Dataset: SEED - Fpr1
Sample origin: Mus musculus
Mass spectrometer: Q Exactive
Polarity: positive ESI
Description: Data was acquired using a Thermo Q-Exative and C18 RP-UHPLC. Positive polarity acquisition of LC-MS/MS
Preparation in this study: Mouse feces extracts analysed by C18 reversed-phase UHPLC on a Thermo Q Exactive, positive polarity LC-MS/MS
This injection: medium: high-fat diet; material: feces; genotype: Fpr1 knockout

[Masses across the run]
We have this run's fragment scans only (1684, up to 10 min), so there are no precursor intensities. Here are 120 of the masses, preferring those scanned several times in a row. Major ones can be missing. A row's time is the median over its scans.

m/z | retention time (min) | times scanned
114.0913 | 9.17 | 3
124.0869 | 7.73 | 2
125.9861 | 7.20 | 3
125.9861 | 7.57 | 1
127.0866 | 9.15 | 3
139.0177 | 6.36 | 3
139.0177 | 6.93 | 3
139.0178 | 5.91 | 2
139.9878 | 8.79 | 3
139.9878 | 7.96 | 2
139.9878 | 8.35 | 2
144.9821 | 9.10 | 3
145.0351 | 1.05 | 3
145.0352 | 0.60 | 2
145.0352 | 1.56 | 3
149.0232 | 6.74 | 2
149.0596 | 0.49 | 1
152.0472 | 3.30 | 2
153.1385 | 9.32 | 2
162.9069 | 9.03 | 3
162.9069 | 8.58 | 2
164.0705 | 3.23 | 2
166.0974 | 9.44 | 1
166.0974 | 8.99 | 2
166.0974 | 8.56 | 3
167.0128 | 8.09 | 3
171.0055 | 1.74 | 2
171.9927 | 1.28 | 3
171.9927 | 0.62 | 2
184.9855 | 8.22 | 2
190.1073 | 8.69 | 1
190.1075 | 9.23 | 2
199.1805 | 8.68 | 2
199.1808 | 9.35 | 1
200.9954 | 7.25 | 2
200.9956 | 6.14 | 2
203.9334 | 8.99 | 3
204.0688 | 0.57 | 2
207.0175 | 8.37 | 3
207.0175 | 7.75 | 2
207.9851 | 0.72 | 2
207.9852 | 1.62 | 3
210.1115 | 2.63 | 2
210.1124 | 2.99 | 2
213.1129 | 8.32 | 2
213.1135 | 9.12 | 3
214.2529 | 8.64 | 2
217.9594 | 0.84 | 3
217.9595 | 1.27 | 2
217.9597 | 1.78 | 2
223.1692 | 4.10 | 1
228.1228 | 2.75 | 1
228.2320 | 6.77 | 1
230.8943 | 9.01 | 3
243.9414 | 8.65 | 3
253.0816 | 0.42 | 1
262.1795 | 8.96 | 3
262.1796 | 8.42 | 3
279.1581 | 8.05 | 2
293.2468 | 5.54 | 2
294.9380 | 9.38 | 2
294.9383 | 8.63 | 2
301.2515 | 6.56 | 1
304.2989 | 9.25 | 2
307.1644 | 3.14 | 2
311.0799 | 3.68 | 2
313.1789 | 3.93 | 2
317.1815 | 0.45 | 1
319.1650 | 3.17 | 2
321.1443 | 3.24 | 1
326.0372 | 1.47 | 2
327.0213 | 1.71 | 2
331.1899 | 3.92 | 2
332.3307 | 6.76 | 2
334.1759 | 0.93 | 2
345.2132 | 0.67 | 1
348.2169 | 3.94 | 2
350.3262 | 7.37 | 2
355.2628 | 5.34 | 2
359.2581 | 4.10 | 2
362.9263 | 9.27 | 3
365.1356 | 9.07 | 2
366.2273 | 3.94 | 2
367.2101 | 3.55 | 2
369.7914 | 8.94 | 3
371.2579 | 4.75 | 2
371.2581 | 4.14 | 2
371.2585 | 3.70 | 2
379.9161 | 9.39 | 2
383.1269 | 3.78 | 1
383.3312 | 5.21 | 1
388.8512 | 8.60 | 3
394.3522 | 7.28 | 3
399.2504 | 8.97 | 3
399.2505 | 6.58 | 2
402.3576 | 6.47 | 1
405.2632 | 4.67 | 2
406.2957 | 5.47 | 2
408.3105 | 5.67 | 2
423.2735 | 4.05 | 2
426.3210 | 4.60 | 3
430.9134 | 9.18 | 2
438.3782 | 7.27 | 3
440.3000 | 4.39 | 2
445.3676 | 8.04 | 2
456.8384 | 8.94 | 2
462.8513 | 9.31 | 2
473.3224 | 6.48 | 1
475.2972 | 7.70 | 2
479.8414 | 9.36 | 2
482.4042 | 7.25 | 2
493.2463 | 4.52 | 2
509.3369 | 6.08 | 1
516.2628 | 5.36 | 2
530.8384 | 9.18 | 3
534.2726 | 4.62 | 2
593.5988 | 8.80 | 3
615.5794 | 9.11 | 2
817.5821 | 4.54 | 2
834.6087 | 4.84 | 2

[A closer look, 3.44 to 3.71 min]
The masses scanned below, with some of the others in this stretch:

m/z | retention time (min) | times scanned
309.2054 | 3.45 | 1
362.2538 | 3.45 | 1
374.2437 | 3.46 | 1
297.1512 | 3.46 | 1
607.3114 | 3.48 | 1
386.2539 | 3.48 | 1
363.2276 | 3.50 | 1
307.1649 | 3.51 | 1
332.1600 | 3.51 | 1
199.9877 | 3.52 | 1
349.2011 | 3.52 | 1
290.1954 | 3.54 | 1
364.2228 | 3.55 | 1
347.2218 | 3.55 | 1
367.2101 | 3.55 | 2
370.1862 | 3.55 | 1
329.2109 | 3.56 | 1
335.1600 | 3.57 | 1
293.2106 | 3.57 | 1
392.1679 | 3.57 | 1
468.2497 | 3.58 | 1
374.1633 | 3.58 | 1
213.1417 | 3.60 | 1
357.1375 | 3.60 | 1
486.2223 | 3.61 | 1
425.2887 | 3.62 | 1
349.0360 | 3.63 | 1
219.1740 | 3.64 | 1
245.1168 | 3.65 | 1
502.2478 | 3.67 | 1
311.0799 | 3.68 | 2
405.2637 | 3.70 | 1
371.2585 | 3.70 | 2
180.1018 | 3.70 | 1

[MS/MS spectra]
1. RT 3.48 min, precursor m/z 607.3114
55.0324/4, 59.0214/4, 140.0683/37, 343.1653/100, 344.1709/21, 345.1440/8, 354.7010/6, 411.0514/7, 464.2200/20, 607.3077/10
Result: Ion C33H43N4O7+, likely [M+H]+ of C33H42N4O7; structure open. Confidence 0.79. Likely class: Tetrapyrroles and derivatives.
Peaks:
140.0683 = C5H8N4O+•
343.1653 = C19H23N2O4+
345.1440 = C18H21N2O5+
464.2200 = C28H32O6+•
607.3077 = C33H43N4O7+ precursor

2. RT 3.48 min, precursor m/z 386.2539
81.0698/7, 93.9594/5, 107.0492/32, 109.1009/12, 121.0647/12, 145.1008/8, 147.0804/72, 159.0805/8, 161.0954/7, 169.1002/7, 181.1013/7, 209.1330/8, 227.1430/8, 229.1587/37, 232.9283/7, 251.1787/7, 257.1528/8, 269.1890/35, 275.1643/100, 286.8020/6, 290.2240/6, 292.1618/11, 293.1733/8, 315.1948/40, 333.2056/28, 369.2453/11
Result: Ion formula probably C20H36NO6+. Another ion of the same compound would help confirm this. Confidence 0.76.
Peaks:
81.0698 = C6H9+
107.0492 = C7H7O+
109.1009 = C8H13+
121.0647 = C8H9O+
145.1008 = C11H13+
147.0804 = C10H11O+
159.0805 = C11H11O+
161.0954 = C11H13O+
169.1002 = C13H13+
181.1013 = C14H13+
209.1330 = C16H17+
251.1787 = C19H23+
257.1528 = C17H21O2+
269.1890 = C19H25O+
275.1643 = C17H23O3+
315.1948 = C20H27O3+
333.2056 = C20H29O4+ (loss of 2 H2O + NH3)

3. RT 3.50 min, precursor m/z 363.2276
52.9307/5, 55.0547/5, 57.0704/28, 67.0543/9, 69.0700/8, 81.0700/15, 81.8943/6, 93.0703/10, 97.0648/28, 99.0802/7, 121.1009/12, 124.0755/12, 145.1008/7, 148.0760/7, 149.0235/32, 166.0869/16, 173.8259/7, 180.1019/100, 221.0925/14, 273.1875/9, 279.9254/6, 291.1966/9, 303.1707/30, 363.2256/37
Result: Ion C20H31N2O4+, likely [M+H]+ of C20H30N2O4; structure open. Confidence 0.84.
Structure candidates for C20H30N2O4 [M+H]+, most likely first:
0.13 COc1ccc(C(CNC(=O)C2CCCC2)N2CCOCC2)cc1OC
0.05 COc1ccc(OC)c(C(O)CNC(=O)C2CC3CCCC(C2)C3N)c1
0.05 COc1cc(OC)cc(C(O)CNC(=O)C2CC3CCCC(C2)C3N)c1
0.77 other
Peaks:
55.0547 = C4H7+
57.0704 = C4H9+
67.0543 = C5H7+
69.0700 = C5H9+
81.0700 = C6H9+
93.0703 = C7H9+
97.0648 = C6H9O+
99.0802 = C6H11O+
121.1009 = C9H13+
124.0755 = C7H10NO+
145.1008 = C11H13+
148.0760 = C9H10NO+
149.0235 = C8H5O3+
166.0869 = C9H12NO2+
180.1019 = C10H14NO2+
221.0925 = C11H13N2O3+
303.1707 = C17H23N2O3+ (loss of C3H8O)
363.2256 = C20H31N2O4+ precursor

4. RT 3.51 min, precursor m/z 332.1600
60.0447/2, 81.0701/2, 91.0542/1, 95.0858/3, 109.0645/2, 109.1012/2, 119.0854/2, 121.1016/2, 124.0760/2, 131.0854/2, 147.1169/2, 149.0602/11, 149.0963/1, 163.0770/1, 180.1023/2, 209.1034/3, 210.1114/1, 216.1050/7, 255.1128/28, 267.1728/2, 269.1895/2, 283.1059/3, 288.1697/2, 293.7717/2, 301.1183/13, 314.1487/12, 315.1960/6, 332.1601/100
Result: Ion C17H22N3O4+, likely [M+H]+ of C17H21N3O4; structure open. Confidence 0.70.
Peaks:
60.0447 = C2H6NO+
81.0701 = C6H9+
91.0542 = C7H7+
95.0858 = C7H11+
109.0645 = C7H9O+
109.1012 = C8H13+
119.0854 = C9H11+
121.1016 = C9H13+
124.0760 = C7H10NO+
131.0854 = C10H11+
147.1169 = C11H15+
149.0602 = C9H9O2+
149.0963 = C10H13O+
180.1023 = C10H14NO2+
255.1128 = C15H15N2O2+ (loss of C2H7NO2)
288.1697 = C16H22N3O2+ (loss of CO2)
301.1183 = C16H17N2O4+ (loss of CH5N)
314.1487 = C17H20N3O3+ (loss of H2O)
332.1601 = C17H22N3O4+ precursor

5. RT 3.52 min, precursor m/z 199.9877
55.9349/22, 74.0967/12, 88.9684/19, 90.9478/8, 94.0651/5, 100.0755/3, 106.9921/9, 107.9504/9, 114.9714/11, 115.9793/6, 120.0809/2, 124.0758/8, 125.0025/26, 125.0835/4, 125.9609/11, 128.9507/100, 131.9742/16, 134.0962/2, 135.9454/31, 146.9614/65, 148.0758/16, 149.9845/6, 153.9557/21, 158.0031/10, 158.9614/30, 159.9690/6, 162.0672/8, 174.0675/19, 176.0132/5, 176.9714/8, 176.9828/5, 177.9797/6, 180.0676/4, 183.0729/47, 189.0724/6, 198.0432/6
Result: Likely inorganic or metal-containing ion. Confidence 0.80.

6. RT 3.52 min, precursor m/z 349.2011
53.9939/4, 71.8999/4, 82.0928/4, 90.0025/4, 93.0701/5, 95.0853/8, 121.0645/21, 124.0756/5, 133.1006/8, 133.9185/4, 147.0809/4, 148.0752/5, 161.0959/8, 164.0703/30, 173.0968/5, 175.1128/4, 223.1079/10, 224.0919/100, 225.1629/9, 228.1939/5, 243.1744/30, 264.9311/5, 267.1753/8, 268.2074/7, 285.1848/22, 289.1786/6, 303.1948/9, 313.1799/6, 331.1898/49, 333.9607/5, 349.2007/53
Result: Composition C20H29O5+; not identified further. A better scan would help confirm this.

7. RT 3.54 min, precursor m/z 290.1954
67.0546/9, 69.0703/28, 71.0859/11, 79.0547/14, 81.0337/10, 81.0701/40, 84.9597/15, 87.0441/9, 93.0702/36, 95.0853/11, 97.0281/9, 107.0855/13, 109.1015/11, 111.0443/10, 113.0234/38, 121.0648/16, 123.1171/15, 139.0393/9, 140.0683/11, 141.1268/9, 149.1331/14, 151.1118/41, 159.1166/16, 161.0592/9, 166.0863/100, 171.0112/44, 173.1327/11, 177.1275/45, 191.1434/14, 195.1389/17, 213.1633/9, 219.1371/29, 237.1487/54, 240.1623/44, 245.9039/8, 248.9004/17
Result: Fragments with one fitting formula: 173.1327 C13H17+, 159.1166 C12H15+, 123.1171 C9H15+, 109.1015 C8H13+, 107.0855 C8H11+, 95.0853 C7H11+, 93.0702 C7H9+, 87.0441 C4H7O2+, 81.0701 C6H9+, 81.0337 C5H5O+, 79.0547 C6H7+, 71.0859 C5H11+, 69.0703 C5H9+, 67.0546 C5H7+. Formula candidates: C14H28NO5+, score 0.36.

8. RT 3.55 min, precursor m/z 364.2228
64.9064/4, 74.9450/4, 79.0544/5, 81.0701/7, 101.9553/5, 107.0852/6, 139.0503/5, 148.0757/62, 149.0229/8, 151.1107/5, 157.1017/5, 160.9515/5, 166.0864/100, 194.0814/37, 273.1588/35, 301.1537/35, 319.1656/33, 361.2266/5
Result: Mass differences fit C2H7N to 319.1656, C3H9NO2 to 273.1588. Formula candidates: C19H30N3O4+, score 0.83. Top candidate: [M+H]+ of C19H29N3O4. Under C19H30N3O4+: peaks explained: 319.1656 C17H23N2O4+, 301.1537 C17H21N2O3+, 273.1588 C16H21N2O2+, 194.0814 C10H12NO3+, 166.0864 C9H12NO2+, 157.1017 C12H13+, 149.0229 C8H5O3+, 148.0757 C9H10NO+, 139.0503 C6H7N2O2+, 107.0852 C8H11+, 81.0701 C6H9+, 79.0544 C6H7+.

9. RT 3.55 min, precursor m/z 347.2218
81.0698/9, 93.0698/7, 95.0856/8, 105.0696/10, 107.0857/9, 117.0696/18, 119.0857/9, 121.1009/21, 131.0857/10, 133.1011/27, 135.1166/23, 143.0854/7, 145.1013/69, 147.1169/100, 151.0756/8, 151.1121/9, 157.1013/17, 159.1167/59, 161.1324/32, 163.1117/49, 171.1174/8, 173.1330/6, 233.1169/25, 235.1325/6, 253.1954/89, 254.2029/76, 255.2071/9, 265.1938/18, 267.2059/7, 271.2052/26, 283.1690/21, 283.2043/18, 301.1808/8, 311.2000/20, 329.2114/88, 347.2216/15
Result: Composition C21H31O4+; not identified further. Confidence 0.99. Likely class: Steroids and steroid derivatives.
Peaks:
81.0698 = C6H9+
93.0698 = C7H9+
95.0856 = C7H11+
105.0696 = C8H9+
107.0857 = C8H11+
117.0696 = C9H9+
119.0857 = C9H11+
121.1009 = C9H13+
131.0857 = C10H11+
133.1011 = C10H13+
135.1166 = C10H15+
143.0854 = C11H11+
145.1013 = C11H13+
147.1169 = C11H15+
151.0756 = C9H11O2+
151.1121 = C10H15O+
157.1013 = C12H13+
159.1167 = C12H15+
161.1324 = C12H17+
163.1117 = C11H15O+
171.1174 = C13H15+
173.1330 = C13H17+
233.1169 = C14H17O3+
235.1325 = C14H19O3+
253.1954 = C19H25+ (loss of C2H6O4)
254.2029 = C19H26+•
271.2052 = C19H27O+ (loss of C2H4O3)
283.1690 = C19H23O2+
301.1808 = C19H25O3+ (loss of C2H6O)
311.2000 = C21H27O2+ (loss of 2 H2O)
329.2114 = C21H29O3+ (loss of H2O)
347.2216 = C21H31O4+ precursor

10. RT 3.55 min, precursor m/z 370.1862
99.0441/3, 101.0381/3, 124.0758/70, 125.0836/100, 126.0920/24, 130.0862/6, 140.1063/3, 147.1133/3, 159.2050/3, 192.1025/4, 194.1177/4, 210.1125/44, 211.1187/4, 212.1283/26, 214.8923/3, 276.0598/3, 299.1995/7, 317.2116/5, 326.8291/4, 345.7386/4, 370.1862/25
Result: Formula candidates: C18H28NO7+, score 0.61. Under C18H28NO7+: fragments: 212.1283 C11H18NO3+, 210.1125 C11H16NO3+.

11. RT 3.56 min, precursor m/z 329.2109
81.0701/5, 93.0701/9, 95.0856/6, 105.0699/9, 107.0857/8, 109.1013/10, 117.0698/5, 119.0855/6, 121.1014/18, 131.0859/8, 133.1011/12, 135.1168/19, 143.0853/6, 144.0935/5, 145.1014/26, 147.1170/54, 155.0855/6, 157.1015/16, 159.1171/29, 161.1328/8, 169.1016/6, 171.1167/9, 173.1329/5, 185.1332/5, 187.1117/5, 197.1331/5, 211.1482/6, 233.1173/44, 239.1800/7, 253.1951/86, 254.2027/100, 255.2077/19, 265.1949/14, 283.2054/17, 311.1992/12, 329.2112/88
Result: Composition C21H29O3+; not identified further. Confidence 1.00. Likely class: Steroids and steroid derivatives.
Peaks:
81.0701 = C6H9+
93.0701 = C7H9+
95.0856 = C7H11+
105.0699 = C8H9+
107.0857 = C8H11+
109.1013 = C8H13+
117.0698 = C9H9+
119.0855 = C9H11+
121.1014 = C9H13+
131.0859 = C10H11+
133.1011 = C10H13+
135.1168 = C10H15+
143.0853 = C11H11+
145.1014 = C11H13+
147.1170 = C11H15+
155.0855 = C12H11+
157.1015 = C12H13+
159.1171 = C12H15+
161.1328 = C12H17+
169.1016 = C13H13+
171.1167 = C13H15+
173.1329 = C13H17+
185.1332 = C14H17+
187.1117 = C13H15O+
197.1331 = C15H17+
211.1482 = C16H19+
233.1173 = C14H17O3+ (loss of C7H12)
239.1800 = C18H23+ (loss of C3H6O3)
253.1951 = C19H25+ (loss of C2H4O3)
254.2027 = C19H26+•
265.1949 = C20H25+ (loss of CH2O2 + H2O)
283.2054 = C20H27O+ (loss of CH2O2)
329.2112 = C21H29O3+ precursor

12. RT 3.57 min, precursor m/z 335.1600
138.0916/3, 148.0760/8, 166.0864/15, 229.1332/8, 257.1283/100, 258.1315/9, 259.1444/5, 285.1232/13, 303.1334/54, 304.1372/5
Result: Ion C17H23N2O5+, likely [M+H]+ of C17H22N2O5; structure open. Confidence 0.95.
Peaks:
148.0760 = C9H10NO+
166.0864 = C9H12NO2+
229.1332 = C14H17N2O+
257.1283 = C15H17N2O2+ (loss of C2H6O3)
259.1444 = C15H19N2O2+ (loss of C2H4O3)
285.1232 = C16H17N2O3+
303.1334 = C16H19N2O4+ (loss of CH4O)

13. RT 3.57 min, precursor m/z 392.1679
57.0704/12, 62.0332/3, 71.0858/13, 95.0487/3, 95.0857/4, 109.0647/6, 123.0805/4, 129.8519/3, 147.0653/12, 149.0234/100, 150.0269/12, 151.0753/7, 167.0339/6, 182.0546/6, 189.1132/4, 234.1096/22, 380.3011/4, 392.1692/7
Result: Fragments with one fitting formula: 147.0653 C6H11O4+, 109.0647 C7H9O+, 71.0858 C5H11+, 57.0704 C4H9+. Formula candidates: C18H27NNaO7+, score 0.49.

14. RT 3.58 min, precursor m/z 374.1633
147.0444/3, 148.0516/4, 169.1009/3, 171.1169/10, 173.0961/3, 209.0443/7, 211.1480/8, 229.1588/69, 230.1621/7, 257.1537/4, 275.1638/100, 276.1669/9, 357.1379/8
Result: Ion C17H28NO6S+, likely [M+NH4]+ of C17H24O6S; structure open. Confidence 0.91.
Peaks:
171.1169 = C13H15+
209.0443 = C10H9O5+
211.1480 = C16H19+
229.1588 = C16H21O+
275.1638 = C17H23O3+
357.1379 = C17H25O6S+ (loss of NH3)

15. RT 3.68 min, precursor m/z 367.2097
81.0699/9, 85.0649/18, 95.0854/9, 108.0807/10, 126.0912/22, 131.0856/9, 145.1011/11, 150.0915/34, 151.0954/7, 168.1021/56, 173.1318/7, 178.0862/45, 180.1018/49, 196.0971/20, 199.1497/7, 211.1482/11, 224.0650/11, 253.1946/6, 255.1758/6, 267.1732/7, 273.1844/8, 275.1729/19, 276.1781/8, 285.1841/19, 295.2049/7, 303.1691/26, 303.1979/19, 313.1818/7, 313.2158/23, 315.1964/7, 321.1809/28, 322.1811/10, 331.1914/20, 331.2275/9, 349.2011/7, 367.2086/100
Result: Fragments with one fitting formula: 173.1318 C13H17+, 168.1021 C9H14NO2+, 150.0915 C9H12NO+, 145.1011 C11H13+, 131.0856 C10H11+, 126.0912 C7H12NO+, 108.0807 C7H10N+, 95.0854 C7H11+, 85.0649 C5H9O+, 81.0699 C6H9+.

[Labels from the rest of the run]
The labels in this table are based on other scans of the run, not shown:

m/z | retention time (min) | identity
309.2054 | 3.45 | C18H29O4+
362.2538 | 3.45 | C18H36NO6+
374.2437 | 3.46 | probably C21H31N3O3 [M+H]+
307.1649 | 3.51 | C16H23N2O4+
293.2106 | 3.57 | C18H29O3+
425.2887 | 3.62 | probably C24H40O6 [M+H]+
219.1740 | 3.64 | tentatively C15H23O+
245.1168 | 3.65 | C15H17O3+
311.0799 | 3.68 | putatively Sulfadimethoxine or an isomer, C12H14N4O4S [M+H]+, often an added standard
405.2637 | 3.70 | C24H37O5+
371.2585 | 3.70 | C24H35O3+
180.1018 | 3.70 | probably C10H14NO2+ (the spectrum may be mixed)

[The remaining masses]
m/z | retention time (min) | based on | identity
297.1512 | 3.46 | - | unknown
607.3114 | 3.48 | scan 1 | probably C33H42N4O7 [M+H]+
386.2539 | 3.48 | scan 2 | tentatively C20H36NO6+
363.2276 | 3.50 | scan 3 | probably C20H30N2O4 [M+H]+
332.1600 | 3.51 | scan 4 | probably C17H21N3O4 [M+H]+
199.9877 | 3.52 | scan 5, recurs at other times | probably an inorganic or metal-containing ion (perhaps background, or a peak's tail)
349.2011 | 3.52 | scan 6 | probably C20H29O5+
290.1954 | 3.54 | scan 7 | unknown
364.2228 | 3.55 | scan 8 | unknown
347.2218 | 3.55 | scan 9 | C21H31O4+
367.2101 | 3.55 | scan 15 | unknown
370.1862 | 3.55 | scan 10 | unknown
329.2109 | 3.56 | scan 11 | C21H29O3+
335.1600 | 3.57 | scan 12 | probably C17H22N2O5 [M+H]+
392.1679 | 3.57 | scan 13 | unknown
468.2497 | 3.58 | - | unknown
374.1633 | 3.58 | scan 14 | probably C17H24O6S [M+NH4]+
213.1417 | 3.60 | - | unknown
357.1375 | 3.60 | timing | probably [M+H]+ of the molecule that gives 374.1633 (C17H24O6S)
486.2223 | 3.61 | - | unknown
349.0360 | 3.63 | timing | probably [M+K]+ of the molecule that gives 311.0799 (putatively Sulfadimethoxine or an isomer), often an added standard
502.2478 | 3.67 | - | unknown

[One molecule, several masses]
- At 3.58 min, 2 masses probably come from one molecule, C17H24O6S: 374.1633 [M+NH4]+ and 357.1375 [M+H]+.
- At 3.68 min, 2 masses probably come from one molecule, putatively Sulfadimethoxine or an isomer (C12H14N4O4S), often an added standard: 311.0799 [M+H]+ and 349.0360 [M+K]+.